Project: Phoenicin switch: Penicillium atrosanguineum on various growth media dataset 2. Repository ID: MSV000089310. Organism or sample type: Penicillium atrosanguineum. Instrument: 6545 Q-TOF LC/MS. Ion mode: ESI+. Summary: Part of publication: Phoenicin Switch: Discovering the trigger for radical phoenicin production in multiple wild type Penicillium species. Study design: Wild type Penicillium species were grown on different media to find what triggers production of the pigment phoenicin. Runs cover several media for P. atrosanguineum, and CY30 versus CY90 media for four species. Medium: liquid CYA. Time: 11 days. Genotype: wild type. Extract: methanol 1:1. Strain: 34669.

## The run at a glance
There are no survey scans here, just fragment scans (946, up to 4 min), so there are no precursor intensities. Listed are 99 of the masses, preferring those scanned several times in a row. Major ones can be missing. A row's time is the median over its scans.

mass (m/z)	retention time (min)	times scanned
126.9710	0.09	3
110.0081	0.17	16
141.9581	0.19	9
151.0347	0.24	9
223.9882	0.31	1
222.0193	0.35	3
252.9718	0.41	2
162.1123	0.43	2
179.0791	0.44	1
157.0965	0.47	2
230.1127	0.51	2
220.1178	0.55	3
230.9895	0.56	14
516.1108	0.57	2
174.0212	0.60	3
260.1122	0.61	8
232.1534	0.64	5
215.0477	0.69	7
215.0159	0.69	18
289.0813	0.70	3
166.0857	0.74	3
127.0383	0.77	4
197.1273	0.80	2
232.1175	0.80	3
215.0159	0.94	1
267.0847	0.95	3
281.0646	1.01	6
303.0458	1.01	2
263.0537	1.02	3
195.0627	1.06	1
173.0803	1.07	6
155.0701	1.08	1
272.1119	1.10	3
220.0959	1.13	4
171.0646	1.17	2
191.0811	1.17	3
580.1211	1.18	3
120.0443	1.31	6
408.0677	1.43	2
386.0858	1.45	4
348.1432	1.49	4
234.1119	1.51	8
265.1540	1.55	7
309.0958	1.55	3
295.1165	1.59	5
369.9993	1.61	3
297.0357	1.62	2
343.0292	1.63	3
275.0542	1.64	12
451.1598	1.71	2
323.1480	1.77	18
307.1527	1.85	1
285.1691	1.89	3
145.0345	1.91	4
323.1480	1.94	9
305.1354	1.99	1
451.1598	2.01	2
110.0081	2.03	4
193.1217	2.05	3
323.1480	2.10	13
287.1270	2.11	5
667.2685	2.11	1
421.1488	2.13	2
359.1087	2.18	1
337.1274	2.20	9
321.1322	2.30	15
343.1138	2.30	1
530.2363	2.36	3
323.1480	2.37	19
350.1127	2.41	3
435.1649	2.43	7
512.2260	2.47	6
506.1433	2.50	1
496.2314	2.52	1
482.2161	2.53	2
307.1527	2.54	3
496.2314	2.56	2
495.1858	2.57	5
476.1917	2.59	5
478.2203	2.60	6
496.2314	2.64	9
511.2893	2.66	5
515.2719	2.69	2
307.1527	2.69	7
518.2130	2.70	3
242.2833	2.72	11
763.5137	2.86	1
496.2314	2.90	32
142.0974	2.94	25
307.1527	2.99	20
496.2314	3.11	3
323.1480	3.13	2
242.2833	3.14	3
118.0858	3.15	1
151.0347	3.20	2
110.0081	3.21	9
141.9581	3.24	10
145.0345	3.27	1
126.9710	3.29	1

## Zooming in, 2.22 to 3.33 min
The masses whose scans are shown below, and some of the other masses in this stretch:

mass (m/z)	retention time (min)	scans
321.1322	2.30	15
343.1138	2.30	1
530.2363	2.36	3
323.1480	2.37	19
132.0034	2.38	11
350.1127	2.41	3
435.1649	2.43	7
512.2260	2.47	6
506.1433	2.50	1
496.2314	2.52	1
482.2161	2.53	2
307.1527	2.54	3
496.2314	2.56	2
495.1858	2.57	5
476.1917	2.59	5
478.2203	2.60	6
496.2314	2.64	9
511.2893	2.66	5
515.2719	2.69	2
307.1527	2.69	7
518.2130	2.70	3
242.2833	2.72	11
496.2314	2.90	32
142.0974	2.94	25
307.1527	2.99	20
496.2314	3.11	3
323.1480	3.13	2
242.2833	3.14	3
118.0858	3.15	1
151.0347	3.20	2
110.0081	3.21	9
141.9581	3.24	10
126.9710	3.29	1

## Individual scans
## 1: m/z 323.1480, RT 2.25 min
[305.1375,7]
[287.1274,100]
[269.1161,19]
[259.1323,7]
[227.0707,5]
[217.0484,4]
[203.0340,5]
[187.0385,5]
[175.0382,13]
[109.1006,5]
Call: Likely formula C17H22O6 ([M+H]+, ion C17H23O6+).
Assigned peaks: 109.1006 C8H13+; 175.0382 C10H7O3+; 227.0707 C14H11O3+; 259.1323 C16H19O3+ (loss of CH2O2 + H2O); 269.1161 C17H17O3+ (loss of 3 H2O); 287.1274 C17H19O4+ (loss of 2 H2O); 305.1375 C17H21O5+ (loss of H2O)

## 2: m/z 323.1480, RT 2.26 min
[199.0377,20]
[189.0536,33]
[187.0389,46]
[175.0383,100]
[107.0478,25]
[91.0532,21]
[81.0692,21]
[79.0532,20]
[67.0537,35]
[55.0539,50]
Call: Reads as metal adduct ion.

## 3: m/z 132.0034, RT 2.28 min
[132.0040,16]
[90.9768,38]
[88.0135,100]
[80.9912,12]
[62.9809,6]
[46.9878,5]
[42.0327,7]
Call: Reads as inorganic or metal-containing ion. A better scan would help confirm this.

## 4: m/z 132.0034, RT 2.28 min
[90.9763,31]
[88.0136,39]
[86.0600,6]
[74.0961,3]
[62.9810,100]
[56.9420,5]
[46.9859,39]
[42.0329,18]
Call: Reads as inorganic or metal-containing ion.

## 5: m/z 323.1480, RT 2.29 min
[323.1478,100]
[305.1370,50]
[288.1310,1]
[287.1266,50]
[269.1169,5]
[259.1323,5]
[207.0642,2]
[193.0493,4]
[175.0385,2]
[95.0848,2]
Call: Likely formula C17H22O6 ([M+H]+, ion C17H23O6+).
Assigned peaks: 175.0385 C10H7O3+; 193.0493 C10H9O4+; 259.1323 C16H19O3+ (loss of CH2O2 + H2O); 269.1169 C17H17O3+ (loss of 3 H2O); 287.1266 C17H19O4+ (loss of 2 H2O); 305.1370 C17H21O5+ (loss of H2O); 323.1478 precursor

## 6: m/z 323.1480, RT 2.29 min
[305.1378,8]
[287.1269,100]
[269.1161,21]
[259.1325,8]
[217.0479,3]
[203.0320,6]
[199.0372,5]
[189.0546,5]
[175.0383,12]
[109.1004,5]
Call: Likely formula C17H22O6 ([M+H]+, ion C17H23O6+).
Assigned peaks: 109.1004 C8H13+; 175.0383 C10H7O3+; 189.0546 C11H9O3+; 259.1325 C16H19O3+ (loss of CH2O2 + H2O); 269.1161 C17H17O3+ (loss of 3 H2O); 287.1269 C17H19O4+ (loss of 2 H2O); 305.1378 C17H21O5+ (loss of H2O)

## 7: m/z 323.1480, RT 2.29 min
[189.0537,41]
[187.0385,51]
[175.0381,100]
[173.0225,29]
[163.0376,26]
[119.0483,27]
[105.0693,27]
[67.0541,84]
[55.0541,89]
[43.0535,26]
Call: Reads as metal adduct ion.

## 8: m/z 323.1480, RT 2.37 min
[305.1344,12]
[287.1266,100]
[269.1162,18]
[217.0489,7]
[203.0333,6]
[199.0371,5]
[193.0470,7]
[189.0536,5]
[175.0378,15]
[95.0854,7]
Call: Likely formula C17H22O6 ([M+H]+, ion C17H23O6+).
Assigned peaks: 95.0854 C7H11+; 175.0378 C10H7O3+; 189.0536 C11H9O3+; 193.0470 C10H9O4+; 269.1162 C17H17O3+ (loss of 3 H2O); 287.1266 C17H19O4+ (loss of 2 H2O); 305.1344 C17H21O5+ (loss of H2O)

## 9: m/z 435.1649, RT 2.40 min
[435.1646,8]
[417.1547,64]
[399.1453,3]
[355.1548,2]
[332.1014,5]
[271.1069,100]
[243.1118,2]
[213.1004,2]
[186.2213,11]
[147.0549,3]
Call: [M+H]+, C23H22N4O5, CC1(C)NC2N(C1=O)c1ccccc1C2(O)CC(C(=O)O)n1cnc2ccccc2c1=O, Tryptoquivaline Q [level 2]. Class: Organoheterocyclic compounds / Diazanaphthalenes.
Assigned peaks: 147.0549 C8H7N2O+ (piece *n1cnc2ccccc2c1=O); 213.1004 C13H13N2O+; 243.1118 C14H15N2O2+; 271.1069 C15H15N2O3+; 332.1014 C19H14N3O3+; 399.1453 C23H19N4O3+ (loss of 2 H2O); 417.1547 C23H21N4O4+ (loss of H2O); 435.1646 precursor

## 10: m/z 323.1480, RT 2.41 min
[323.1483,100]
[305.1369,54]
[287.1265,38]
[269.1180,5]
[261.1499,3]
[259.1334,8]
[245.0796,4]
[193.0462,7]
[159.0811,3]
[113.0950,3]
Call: Likely formula C17H22O6 ([M+H]+, ion C17H23O6+).
Assigned peaks: 113.0950 C7H13O+; 159.0811 C11H11O+; 245.0796 C14H13O4+; 259.1334 C16H19O3+ (loss of CH2O2 + H2O); 261.1499 C16H21O3+ (loss of CH2O3); 269.1180 C17H17O3+ (loss of 3 H2O); 287.1265 C17H19O4+ (loss of 2 H2O); 305.1369 C17H21O5+ (loss of H2O); 323.1483 precursor

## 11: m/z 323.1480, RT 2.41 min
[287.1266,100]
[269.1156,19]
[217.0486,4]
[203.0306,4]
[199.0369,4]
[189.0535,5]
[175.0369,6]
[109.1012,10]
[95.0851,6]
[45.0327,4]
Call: Likely formula C17H22O6 ([M+H]+, ion C17H23O6+).
Assigned peaks: 45.0327 C2H5O+; 95.0851 C7H11+; 109.1012 C8H13+; 175.0369 C10H7O3+; 189.0535 C11H9O3+; 269.1156 C17H17O3+ (loss of 3 H2O); 287.1266 C17H19O4+ (loss of 2 H2O)

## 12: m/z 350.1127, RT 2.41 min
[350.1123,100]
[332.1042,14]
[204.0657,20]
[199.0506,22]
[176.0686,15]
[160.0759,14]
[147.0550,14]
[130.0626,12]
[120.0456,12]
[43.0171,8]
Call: Ion formula C19H16N3O4+; adduct and structure open.
Assigned peaks: 43.0171 C2H3O+; 120.0456 C7H6NO+; 147.0550 C8H7N2O+; 160.0759 C10H10NO+; 176.0686 C10H10NO2+; 199.0506 C11H7N2O2+; 204.0657 C11H10NO3+; 332.1042 C19H14N3O3+ (loss of H2O); 350.1123 precursor

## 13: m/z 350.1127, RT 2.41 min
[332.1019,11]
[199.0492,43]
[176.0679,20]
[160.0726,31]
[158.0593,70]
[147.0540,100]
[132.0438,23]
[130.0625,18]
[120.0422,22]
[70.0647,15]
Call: Likely formula C19H15N3O4 ([M+H]+, ion C19H16N3O4+).
Assigned peaks: 70.0647 C4H8N+; 132.0438 C8H6NO+; 147.0540 C8H7N2O+; 158.0593 C10H8NO+; 199.0492 C11H7N2O2+; 332.1019 C19H14N3O3+ (loss of H2O)

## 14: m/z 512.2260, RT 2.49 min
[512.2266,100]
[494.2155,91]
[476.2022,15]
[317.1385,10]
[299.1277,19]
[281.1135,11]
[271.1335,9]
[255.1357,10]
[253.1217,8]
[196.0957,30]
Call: Tentative composition C28H34NO8+.
Assigned peaks: 196.0957 C10H14NO3+; 253.1217 C17H17O2+; 255.1357 C17H19O2+; 271.1335 C17H19O3+; 281.1135 C18H17O3+; 299.1277 C18H19O4+; 317.1385 C18H21O5+; 476.2022 C28H30NO6+ (loss of 2 H2O); 494.2155 C28H32NO7+ (loss of H2O); 512.2266 precursor

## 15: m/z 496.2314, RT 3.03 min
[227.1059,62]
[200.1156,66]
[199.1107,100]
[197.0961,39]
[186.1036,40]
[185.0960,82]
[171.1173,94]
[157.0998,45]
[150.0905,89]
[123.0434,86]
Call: Tentative composition C28H34NO7+. A better scan would help confirm this.
Assigned peaks: 123.0434 C7H7O2+; 150.0905 C9H12NO+; 157.0998 C12H13+; 171.1173 C13H15+; 185.0960 C13H13O+; 197.0961 C14H13O+; 199.1107 C14H15O+; 227.1059 C15H15O2+

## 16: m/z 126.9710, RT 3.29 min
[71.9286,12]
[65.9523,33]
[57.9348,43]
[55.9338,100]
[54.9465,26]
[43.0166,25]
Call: Reads as inorganic or metal-containing ion.

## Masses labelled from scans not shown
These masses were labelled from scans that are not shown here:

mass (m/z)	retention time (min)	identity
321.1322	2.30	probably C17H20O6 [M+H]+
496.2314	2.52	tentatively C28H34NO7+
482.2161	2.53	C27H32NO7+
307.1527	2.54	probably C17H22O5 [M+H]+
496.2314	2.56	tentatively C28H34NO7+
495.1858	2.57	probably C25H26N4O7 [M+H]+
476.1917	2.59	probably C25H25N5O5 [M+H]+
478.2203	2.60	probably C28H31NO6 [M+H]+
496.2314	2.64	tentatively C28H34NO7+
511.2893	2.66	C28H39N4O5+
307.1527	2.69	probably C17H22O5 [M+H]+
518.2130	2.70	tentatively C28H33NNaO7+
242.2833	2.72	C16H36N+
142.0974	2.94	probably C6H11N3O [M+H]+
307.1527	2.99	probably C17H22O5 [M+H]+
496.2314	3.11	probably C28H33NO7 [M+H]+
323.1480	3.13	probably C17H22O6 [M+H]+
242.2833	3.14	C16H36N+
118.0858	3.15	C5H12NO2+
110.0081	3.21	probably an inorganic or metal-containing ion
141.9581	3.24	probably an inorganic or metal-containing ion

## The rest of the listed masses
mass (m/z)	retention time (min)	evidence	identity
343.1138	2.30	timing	probably [M+Na]+ of the molecule that gives 321.1322 (C17H20O6)
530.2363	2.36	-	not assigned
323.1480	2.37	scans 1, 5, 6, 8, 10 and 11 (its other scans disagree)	probably C17H22O6 [M+H]+
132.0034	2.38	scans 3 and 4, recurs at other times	probably an inorganic or metal-containing ion (perhaps background, or a peak's tail)
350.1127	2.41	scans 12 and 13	probably C19H15N3O4 [M+H]+
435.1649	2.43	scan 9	putatively Tryptoquivaline Q, C23H22N4O5 [M+H]+
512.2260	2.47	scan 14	tentatively C28H34NO8+
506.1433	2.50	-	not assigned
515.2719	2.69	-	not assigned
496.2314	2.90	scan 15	tentatively C28H34NO7+
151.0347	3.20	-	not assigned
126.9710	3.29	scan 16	probably an inorganic or metal-containing ion

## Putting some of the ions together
- At 2.30 min, 2 masses probably come from one molecule, C17H20O6: 321.1322 [M+H]+ and 343.1138 [M+Na]+.